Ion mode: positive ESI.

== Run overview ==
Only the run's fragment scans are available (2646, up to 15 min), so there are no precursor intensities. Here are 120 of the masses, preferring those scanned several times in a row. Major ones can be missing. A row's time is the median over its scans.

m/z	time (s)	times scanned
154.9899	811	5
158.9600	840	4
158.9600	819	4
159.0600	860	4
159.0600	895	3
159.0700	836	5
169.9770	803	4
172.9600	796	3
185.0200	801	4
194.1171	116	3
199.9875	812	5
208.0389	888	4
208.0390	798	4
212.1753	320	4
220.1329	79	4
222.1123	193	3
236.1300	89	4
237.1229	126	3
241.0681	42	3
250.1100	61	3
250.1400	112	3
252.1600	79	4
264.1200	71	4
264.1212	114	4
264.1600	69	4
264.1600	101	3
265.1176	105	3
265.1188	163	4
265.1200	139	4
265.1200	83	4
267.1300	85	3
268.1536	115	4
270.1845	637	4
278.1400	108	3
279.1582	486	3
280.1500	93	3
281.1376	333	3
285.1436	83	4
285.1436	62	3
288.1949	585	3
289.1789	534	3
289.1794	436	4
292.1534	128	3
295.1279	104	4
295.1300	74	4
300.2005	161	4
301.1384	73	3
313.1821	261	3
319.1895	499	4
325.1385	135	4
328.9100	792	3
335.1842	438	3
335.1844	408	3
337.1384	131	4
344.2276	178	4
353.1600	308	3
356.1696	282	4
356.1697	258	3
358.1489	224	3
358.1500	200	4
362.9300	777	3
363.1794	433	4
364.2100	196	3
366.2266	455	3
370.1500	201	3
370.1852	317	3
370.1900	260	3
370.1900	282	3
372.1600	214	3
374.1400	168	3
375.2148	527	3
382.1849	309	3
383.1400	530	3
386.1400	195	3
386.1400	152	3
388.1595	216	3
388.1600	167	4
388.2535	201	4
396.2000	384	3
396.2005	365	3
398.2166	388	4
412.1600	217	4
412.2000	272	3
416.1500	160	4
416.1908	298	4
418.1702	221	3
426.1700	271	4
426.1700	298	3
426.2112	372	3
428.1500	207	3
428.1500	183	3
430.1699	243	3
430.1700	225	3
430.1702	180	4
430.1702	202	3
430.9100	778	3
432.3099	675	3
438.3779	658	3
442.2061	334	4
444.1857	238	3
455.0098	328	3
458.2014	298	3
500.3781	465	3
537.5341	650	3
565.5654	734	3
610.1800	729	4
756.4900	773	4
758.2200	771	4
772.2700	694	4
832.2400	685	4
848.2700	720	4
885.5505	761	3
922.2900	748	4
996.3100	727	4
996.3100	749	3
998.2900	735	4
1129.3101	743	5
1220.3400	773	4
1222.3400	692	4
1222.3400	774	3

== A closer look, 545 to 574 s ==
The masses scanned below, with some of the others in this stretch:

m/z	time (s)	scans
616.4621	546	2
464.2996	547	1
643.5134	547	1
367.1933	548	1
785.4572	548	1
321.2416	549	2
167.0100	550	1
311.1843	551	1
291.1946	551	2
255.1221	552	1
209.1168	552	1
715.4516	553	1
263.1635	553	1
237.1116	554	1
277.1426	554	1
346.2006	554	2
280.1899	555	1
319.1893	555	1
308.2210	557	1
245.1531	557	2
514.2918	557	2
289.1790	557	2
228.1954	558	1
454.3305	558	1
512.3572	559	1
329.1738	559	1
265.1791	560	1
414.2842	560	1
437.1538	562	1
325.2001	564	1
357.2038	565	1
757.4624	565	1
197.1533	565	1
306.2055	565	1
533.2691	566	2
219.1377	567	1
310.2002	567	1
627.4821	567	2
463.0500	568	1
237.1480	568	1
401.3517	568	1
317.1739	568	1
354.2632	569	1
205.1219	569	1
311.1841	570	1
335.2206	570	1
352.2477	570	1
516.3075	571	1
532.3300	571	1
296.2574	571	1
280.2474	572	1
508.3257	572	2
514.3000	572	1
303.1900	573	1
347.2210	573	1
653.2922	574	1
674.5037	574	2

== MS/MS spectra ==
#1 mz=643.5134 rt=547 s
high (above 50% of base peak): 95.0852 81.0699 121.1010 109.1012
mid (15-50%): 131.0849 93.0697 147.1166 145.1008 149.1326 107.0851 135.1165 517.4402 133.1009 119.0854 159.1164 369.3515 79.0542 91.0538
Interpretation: Ranked ion formulas (unconfirmed): C38H67N4O4+ 0.10. By mass alone: 159.1164 C12H15+, 149.1326 C11H17+, 147.1166 C11H15+, 135.1165 C10H15+, 131.0849 C10H11+, 119.0854 C9H11+, 109.1012 C8H13+, 107.0851 C8H11+, 95.0852 C7H11+, 93.0697 C7H9+, 91.0538 C7H7+, 81.0699 C6H9+, 79.0542 C6H7+. Commonly read as 91.0538 (benzyl or tropylium), though other structures fit.

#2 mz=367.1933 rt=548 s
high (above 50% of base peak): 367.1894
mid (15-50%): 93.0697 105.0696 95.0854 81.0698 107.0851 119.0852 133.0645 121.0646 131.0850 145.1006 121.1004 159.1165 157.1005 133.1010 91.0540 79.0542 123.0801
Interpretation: Ranked ion formulas (unconfirmed): C20H31O4S+ 0.89. The first would be C20H30O4S as [M+H]+. Assuming C20H31O4S+: peaks explained: 159.1165 C12H15+, 157.1005 C12H13+, 133.0645 C9H9O+, 131.0850 C10H11+, 123.0801 C8H11O+, 121.0646 C8H9O+, 119.0852 C9H11+, 107.0851 C8H11+, 105.0696 C8H9+, 95.0854 C7H11+, 93.0697 C7H9+, 91.0540 C7H7+, 81.0698 C6H9+, 79.0542 C6H7+.

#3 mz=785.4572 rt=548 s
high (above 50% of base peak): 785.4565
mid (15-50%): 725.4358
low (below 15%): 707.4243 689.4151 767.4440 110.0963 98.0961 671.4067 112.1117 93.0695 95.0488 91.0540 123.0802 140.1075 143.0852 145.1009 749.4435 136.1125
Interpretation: Losses from the precursor: C2H4O2 to 725.4358. By mass alone: 112.1117 C7H14N+, 110.0963 C7H12N+, 98.0961 C6H12N+, 93.0695 C7H9+.

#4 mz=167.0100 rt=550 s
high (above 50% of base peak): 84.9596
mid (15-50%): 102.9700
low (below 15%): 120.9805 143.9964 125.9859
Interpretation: Likely calcium adduct ion: CaC3H8N2O2Na+.

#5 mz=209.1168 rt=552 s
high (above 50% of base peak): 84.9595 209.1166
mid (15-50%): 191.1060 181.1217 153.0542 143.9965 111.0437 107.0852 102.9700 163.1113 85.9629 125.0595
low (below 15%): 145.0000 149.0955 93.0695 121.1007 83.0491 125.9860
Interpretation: Composition C12H17O3+; not identified further.
Assigned peaks:
- 83.0491 C5H7O+
- 93.0695 C7H9+
- 107.0852 C8H11+
- 111.0437 C6H7O2+
- 125.0595 C7H9O2+
- 149.0955 C10H13O+
- 153.0542 C8H9O3+
- 163.1113 C11H15O+
- 181.1217 C11H17O2+
- 191.1060 C12H15O2+
- 209.1166 precursor

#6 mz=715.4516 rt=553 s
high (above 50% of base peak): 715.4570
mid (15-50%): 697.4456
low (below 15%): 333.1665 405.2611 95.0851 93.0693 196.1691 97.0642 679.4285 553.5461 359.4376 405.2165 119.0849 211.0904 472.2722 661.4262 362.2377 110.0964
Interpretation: Losses from the precursor: 2 H2O to 679.4285. By mass alone: 119.0849 C9H11+, 110.0964 C7H12N+, 97.0642 C6H9O+, 95.0851 C7H11+, 93.0693 C7H9+.

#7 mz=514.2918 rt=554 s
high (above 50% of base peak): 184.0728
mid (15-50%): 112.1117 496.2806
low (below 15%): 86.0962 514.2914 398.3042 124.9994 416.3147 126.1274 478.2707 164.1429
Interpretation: Tentatively the lipid LPC 18:5 (C26H44NO7P, [M+H]+).
Assigned peaks:
- 86.0962 C5H12N+
- 112.1117 C7H14N+
- 124.9994 C2H6O4P+
- 184.0728 C5H15NO4P+
- 496.2806 C26H43NO6P+
- 514.2914 precursor

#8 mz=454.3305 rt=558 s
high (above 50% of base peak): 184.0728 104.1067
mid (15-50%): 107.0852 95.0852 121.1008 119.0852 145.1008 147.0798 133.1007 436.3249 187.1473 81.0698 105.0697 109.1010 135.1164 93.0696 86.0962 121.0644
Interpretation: By mass alone: 135.1164 C10H15+, 121.0644 C8H9O+, 119.0852 C9H11+, 109.1010 C8H13+, 107.0852 C8H11+, 105.0697 C8H9+, 104.1067 C5H14NO+, 95.0852 C7H11+, 93.0696 C7H9+, 86.0962 C5H12N+, 81.0698 C6H9+. Commonly read as 104.1067 (choline), though other structures fit.

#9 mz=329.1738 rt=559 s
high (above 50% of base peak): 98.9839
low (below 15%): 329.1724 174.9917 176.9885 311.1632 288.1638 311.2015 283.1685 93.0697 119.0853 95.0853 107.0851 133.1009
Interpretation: Composition C20H25O4+; not identified further. This ion alone may not settle the call. Some main peaks are unassigned, so the spectrum may be mixed.

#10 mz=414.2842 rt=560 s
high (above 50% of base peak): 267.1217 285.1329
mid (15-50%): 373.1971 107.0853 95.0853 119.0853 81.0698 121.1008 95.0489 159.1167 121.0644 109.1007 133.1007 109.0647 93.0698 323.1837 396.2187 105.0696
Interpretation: Likely formula C22H36O6 ([M+NH4]+, ion C22H40NO6+). A better scan would help confirm this.
Assigned peaks:
- 81.0698 C6H9+
- 93.0698 C7H9+
- 95.0489 C6H7O+
- 95.0853 C7H11+
- 105.0696 C8H9+
- 107.0853 C8H11+
- 109.0647 C7H9O+
- 109.1007 C8H13+
- 119.0853 C9H11+
- 121.0644 C8H9O+
- 159.1167 C12H15+
- 285.1329 C14H21O6+

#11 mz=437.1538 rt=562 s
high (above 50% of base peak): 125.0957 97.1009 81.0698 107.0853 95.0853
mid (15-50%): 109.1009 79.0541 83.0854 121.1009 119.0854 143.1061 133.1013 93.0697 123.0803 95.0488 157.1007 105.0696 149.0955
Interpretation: Ranked ion formulas (unconfirmed): C20H25N2O9+ 0.36; C32H21O2+ 0.12. By mass alone: 157.1007 C12H13+, 149.0955 C10H13O+, 143.1061 C8H15O2+, 125.0957 C8H13O+, 123.0803 C8H11O+, 119.0854 C9H11+, 109.1009 C8H13+, 107.0853 C8H11+, 105.0696 C8H9+, 97.1009 C7H13+, 95.0853 C7H11+, 95.0488 C6H7O+, 93.0697 C7H9+, 83.0854 C6H11+, 81.0698 C6H9+, 79.0541 C6H7+.

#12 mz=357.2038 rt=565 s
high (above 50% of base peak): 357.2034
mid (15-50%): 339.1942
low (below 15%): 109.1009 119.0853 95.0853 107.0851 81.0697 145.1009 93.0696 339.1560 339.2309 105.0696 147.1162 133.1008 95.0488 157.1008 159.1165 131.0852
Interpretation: Likely formula C20H30O4 ([M+Na]+, ion C20H30NaO4+). A better scan would help confirm this.
Assigned peaks:
- 81.0697 C6H9+
- 93.0696 C7H9+
- 95.0488 C6H7O+
- 95.0853 C7H11+
- 105.0696 C8H9+
- 107.0851 C8H11+
- 109.1009 C8H13+
- 119.0853 C9H11+
- 131.0852 C10H11+
- 147.1162 C11H15+
- 157.1008 C12H13+
- 159.1165 C12H15+
- 357.2034 precursor

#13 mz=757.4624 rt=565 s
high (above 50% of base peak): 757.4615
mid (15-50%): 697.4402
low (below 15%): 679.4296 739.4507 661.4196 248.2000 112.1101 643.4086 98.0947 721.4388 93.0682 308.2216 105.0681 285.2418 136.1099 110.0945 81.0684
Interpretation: Likely formula C42H64N2O10 ([M+H]+, ion C42H65N2O10+).
Assigned peaks:
- 248.2000 C16H26NO+
- 643.4086 C40H55N2O5+
- 661.4196 C40H57N2O6+
- 679.4296 C40H59N2O7+
- 697.4402 C40H61N2O8+
- 739.4507 C42H63N2O9+
- 757.4615 precursor
Chance of each structure for C42H64N2O10 [M+H]+:
- CNCCNCC1(O)C2OC(=O)C=C2C2C(CC3(O)C2(C)CCC2C3(O)CC3CC(C(C)C4CCCC4)CCC4C(O)CCC2(C=O)C34OC(C)=O)C1O (in silico) 0.05
- CNCCNCC1(O)C2OC(=O)C=C2C2C(CC3(OC(C)=O)C2(C)CCC2C3(O)CC3CC(C(C)C4CCCC4)CCC4C(O)CCC2(C=O)C34O)C1O (in silico) 0.03
- CNCCNCC1(O)C2OC(=O)C=C2C2C(CC3(O)C2(C)CCC2C3(O)CC3CC(C(C)C4CCCC4)CCC4C(OC(C)=O)CCC2(C=O)C34O)C1O (in silico) 0.03
- other 0.89

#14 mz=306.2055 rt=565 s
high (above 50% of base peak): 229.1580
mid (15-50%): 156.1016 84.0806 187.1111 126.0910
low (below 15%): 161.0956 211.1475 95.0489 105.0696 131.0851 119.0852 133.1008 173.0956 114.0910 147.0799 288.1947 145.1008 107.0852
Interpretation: Composition C18H28NO3+; not identified further.
Assigned peaks:
- 84.0806 C5H10N+
- 95.0489 C6H7O+
- 105.0696 C8H9+
- 107.0852 C8H11+
- 114.0910 C6H12NO+
- 119.0852 C9H11+
- 126.0910 C7H12NO+
- 131.0851 C10H11+
- 147.0799 C10H11O+
- 156.1016 C8H14NO2+
- 161.0956 C11H13O+
- 173.0956 C12H13O+
- 187.1111 C13H15O+
- 211.1475 C16H19+
- 229.1580 C16H21O+
- 288.1947 C18H26NO2+

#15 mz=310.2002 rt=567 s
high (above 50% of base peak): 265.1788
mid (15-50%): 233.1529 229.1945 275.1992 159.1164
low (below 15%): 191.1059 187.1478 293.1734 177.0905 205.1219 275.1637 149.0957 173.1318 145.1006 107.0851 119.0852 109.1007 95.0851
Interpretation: Best ion formula, uncertain: C17H28NO4+.
Assigned peaks:
- 95.0851 C7H11+
- 107.0851 C8H11+
- 109.1007 C8H13+
- 119.0852 C9H11+
- 149.0957 C10H13O+
- 159.1164 C12H15+
- 173.1318 C13H17+
- 177.0905 C11H13O2+
- 187.1478 C14H19+
- 191.1059 C12H15O2+
- 205.1219 C13H17O2+
- 233.1529 C15H21O2+
- 265.1788 C16H25O3+
- 275.1637 C17H23O3+
- 293.1734 C17H25O4+

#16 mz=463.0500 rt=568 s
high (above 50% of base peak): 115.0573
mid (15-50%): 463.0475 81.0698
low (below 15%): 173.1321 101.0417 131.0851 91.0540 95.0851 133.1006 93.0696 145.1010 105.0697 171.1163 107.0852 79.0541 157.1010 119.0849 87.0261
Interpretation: By mass alone: 173.1321 C13H17+, 171.1163 C13H15+, 131.0851 C10H11+, 105.0697 C8H9+, 95.0851 C7H11+, 93.0696 C7H9+, 91.0540 C7H7+, 81.0698 C6H9+.

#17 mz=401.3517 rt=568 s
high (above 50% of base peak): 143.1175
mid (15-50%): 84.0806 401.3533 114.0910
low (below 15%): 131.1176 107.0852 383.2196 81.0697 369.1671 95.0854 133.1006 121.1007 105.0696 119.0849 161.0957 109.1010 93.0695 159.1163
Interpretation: Best ion formula, uncertain: C26H45N2O+. This ion alone may not settle the call.
Assigned peaks:
- 81.0697 C6H9+
- 84.0806 C5H10N+
- 107.0852 C8H11+
- 114.0910 C6H12NO+
- 131.1176 C6H15N2O+
- 143.1175 C7H15N2O+
- 401.3533 precursor

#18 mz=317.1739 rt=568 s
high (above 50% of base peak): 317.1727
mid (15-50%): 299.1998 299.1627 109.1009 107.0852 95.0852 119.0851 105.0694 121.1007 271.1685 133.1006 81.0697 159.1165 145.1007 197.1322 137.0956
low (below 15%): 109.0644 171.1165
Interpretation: Composition C19H25O4+; not identified further.
Assigned peaks:
- 81.0697 C6H9+
- 95.0852 C7H11+
- 105.0694 C8H9+
- 107.0852 C8H11+
- 109.0644 C7H9O+
- 109.1009 C8H13+
- 119.0851 C9H11+
- 137.0956 C9H13O+
- 159.1165 C12H15+
- 171.1165 C13H15+
- 197.1322 C15H17+
- 271.1685 C18H23O2+
- 299.1627 C19H23O3+
- 317.1727 precursor

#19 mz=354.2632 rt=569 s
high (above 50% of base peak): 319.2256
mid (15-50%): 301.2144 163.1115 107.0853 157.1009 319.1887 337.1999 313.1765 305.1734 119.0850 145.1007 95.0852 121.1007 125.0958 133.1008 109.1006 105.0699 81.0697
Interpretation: Likely formula C20H32O4 ([M+NH4]+, ion C20H36NO4+).
Assigned peaks:
- 81.0697 C6H9+
- 95.0852 C7H11+
- 105.0699 C8H9+
- 107.0853 C8H11+
- 109.1006 C8H13+
- 119.0850 C9H11+
- 125.0958 C8H13O+
- 157.1009 C12H13+
- 163.1115 C11H15O+
- 301.2144 C20H29O2+
- 319.2256 C20H31O3+

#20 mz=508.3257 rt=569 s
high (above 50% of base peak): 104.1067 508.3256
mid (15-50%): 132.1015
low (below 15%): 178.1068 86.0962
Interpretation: Composition C28H46NO7+; not identified further.
Assigned peaks:
- 104.1067 C5H14NO+
- 132.1015 C6H14NO2+
- 178.1068 C7H16NO4+
- 508.3256 precursor

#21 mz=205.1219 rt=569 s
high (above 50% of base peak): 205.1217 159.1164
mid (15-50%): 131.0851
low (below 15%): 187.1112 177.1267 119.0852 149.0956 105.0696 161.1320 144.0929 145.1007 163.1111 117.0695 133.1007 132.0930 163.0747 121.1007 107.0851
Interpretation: Composition C13H17O2+; not identified further.
Assigned peaks:
- 105.0696 C8H9+
- 117.0695 C9H9+
- 119.0852 C9H11+
- 131.0851 C10H11+
- 149.0956 C10H13O+
- 159.1164 C12H15+
- 161.1320 C12H17+
- 163.0747 C10H11O2+
- 163.1111 C11H15O+
- 177.1267 C12H17O+
- 187.1112 C13H15O+
- 205.1217 precursor

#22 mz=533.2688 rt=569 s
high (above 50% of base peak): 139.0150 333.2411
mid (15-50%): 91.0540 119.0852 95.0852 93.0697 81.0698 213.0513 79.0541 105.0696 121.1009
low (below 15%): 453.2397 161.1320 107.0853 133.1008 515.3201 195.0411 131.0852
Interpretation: By mass alone: 161.1320 C12H17+, 131.0852 C10H11+, 119.0852 C9H11+, 107.0853 C8H11+, 105.0696 C8H9+, 95.0852 C7H11+, 93.0697 C7H9+, 91.0540 C7H7+, 81.0698 C6H9+, 79.0541 C6H7+. Commonly read as 91.0540 (benzyl or tropylium), though other structures fit.

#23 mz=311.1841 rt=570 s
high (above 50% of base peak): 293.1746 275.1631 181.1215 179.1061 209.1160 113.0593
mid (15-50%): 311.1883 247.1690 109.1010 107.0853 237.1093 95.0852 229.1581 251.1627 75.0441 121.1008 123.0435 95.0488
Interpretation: Composition C17H27O5+; not identified further.
Assigned peaks:
- 75.0441 C3H7O2+
- 95.0488 C6H7O+
- 95.0852 C7H11+
- 107.0853 C8H11+
- 109.1010 C8H13+
- 113.0593 C6H9O2+
- 123.0435 C7H7O2+
- 179.1061 C11H15O2+
- 181.1215 C11H17O2+
- 209.1160 C12H17O3+
- 229.1581 C16H21O+
- 247.1690 C16H23O2+
- 251.1627 C15H23O3+
- 275.1631 C17H23O3+
- 293.1746 C17H25O4+

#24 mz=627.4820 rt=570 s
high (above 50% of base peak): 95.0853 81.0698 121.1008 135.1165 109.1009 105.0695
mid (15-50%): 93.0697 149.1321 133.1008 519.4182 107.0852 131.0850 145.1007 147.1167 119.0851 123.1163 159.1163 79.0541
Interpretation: Likely formula C36H66O8 ([M+H]+, ion C36H67O8+).
Assigned peaks:
- 79.0541 C6H7+
- 81.0698 C6H9+
- 93.0697 C7H9+
- 95.0853 C7H11+
- 105.0695 C8H9+
- 107.0852 C8H11+
- 109.1009 C8H13+
- 119.0851 C9H11+
- 123.1163 C9H15+
- 131.0850 C10H11+
- 135.1165 C10H15+
- 147.1167 C11H15+
- 149.1321 C11H17+
- 159.1163 C12H15+

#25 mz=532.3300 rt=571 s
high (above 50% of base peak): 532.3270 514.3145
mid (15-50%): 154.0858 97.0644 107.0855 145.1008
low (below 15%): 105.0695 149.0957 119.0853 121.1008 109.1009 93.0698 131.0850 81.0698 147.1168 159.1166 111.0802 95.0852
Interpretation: By mass alone: 159.1166 C12H15+, 154.0858 C8H12NO2+, 149.0957 C10H13O+, 147.1168 C11H15+, 131.0850 C10H11+, 119.0853 C9H11+, 111.0802 C7H11O+, 109.1009 C8H13+, 107.0855 C8H11+, 105.0695 C8H9+, 97.0644 C6H9O+, 95.0852 C7H11+, 93.0698 C7H9+, 81.0698 C6H9+.

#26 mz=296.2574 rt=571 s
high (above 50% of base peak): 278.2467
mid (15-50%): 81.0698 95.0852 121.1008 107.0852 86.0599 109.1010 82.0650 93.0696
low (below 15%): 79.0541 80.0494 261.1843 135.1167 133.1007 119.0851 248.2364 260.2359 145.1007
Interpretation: Tentatively the lipid SPB 18:3;O2 (C18H33NO2, [M+H]+).
Assigned peaks:
- 79.0541 C6H7+
- 80.0494 C5H6N+
- 81.0698 C6H9+
- 82.0650 C5H8N+
- 86.0599 C4H8NO+
- 93.0696 C7H9+
- 95.0852 C7H11+
- 107.0852 C8H11+
- 109.1010 C8H13+
- 119.0851 C9H11+
- 135.1167 C10H15+
- 248.2364 C17H30N+
- 260.2359 C18H30N+
- 278.2467 C18H32NO+

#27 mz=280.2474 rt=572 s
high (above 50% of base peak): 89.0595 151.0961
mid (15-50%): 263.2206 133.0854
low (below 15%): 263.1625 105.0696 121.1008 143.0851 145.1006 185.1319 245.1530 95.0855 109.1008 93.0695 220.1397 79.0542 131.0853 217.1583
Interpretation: Tentatively 2-[2-(2-octoxyethoxy)ethoxy]ethanol, CCCCCCCCOCCOCCOCCO or a related isomer (C14H30O4, [M+NH4]+). Class: Organooxygen compounds.
Assigned peaks:
- 79.0542 C6H7+
- 93.0695 C7H9+
- 95.0855 C7H11+
- 105.0696 C8H9+
- 109.1008 C8H13+
- 151.0961 C6H15O4+
- 263.2206 C14H31O4+
Chance of each structure for C14H30O4 [M+NH4]+:
- 2-[2-(2-octoxyethoxy)ethoxy]ethanol, CCCCCCCCOCCOCCOCCO 0.43
- other 0.57

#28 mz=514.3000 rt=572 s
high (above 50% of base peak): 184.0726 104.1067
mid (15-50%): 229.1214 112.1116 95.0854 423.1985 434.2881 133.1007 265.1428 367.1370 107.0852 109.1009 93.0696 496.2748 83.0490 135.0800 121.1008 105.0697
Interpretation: Ranked ion formulas (unconfirmed): C26H44NO9+ 0.67. Assuming C26H44NO9+: assigned product ions: 434.2881 C25H40NO5+, 265.1428 C15H21O4+, 229.1214 C15H17O2+, 135.0800 C9H11O+, 109.1009 C8H13+, 107.0852 C8H11+, 105.0697 C8H9+, 95.0854 C7H11+, 93.0696 C7H9+, 83.0490 C5H7O+.

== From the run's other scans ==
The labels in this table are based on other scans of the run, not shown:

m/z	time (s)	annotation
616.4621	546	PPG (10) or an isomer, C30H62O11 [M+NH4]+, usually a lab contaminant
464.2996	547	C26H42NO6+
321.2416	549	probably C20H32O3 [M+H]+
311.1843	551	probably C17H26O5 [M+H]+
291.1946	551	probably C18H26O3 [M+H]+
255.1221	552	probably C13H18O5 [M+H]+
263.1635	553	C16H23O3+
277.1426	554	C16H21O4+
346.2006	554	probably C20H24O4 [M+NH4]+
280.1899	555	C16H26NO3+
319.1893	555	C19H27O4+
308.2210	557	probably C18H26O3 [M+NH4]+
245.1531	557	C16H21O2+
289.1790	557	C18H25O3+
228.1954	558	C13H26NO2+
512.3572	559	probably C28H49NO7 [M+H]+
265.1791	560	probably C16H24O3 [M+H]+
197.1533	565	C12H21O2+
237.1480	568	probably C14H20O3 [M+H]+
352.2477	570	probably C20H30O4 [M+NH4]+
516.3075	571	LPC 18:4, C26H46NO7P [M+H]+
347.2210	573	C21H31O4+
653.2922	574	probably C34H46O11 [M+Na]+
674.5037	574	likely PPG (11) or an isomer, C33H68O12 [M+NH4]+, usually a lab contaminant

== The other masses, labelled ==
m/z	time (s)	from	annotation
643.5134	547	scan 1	unknown
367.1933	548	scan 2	unknown
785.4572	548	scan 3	unknown
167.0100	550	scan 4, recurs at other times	probably a calcium adduct ion (perhaps background, or a peak's tail)
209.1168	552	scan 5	C12H17O3+
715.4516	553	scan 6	unknown
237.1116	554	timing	probably [M+H-H2O]+ of the molecule that gives 255.1221 (C13H18O5)
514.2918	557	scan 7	tentatively LPC 18:5, C26H44NO7P [M+H]+
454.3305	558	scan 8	unknown
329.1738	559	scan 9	probably C20H25O4+ (the spectrum may be mixed)
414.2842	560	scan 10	probably C22H36O6 [M+NH4]+
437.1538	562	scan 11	unknown
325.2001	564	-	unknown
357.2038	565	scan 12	probably C20H30O4 [M+Na]+
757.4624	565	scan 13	probably C42H64N2O10 [M+H]+
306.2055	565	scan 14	C18H28NO3+
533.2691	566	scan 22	unknown
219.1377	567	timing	probably [M+H-H2O]+ of the molecule that gives 237.1480 (C14H20O3)
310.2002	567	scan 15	tentatively C17H28NO4+
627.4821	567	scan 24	probably C36H66O8 [M+H]+
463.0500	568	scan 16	unknown
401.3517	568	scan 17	tentatively C26H45N2O+
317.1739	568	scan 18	C19H25O4+
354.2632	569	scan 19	probably C20H32O4 [M+NH4]+
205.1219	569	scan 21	C13H17O2+
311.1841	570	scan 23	C17H27O5+
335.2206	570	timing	probably [M+H]+ of the molecule that gives 357.2038 (C20H30O4)
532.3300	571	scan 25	unknown
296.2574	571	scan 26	tentatively SPB 18:3;O2, C18H33NO2 [M+H]+
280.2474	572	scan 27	tentatively 2-[2-(2-octoxyethoxy)ethoxy]ethanol or an isomer, C14H30O4 [M+NH4]+, usually a lab contaminant
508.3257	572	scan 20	C28H46NO7+
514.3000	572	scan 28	unknown
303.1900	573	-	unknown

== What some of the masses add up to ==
- At 552 s, 2 masses probably come from one molecule, C13H18O5: 255.1221 [M+H]+ and 237.1116 [M+H-H2O]+.
- At 565 s, 2 masses probably come from one molecule, C20H30O4: 357.2038 [M+Na]+ and 335.2206 [M+H]+.
- At 568 s, 2 masses probably come from one molecule, C14H20O3: 237.1480 [M+H]+ and 219.1377 [M+H-H2O]+.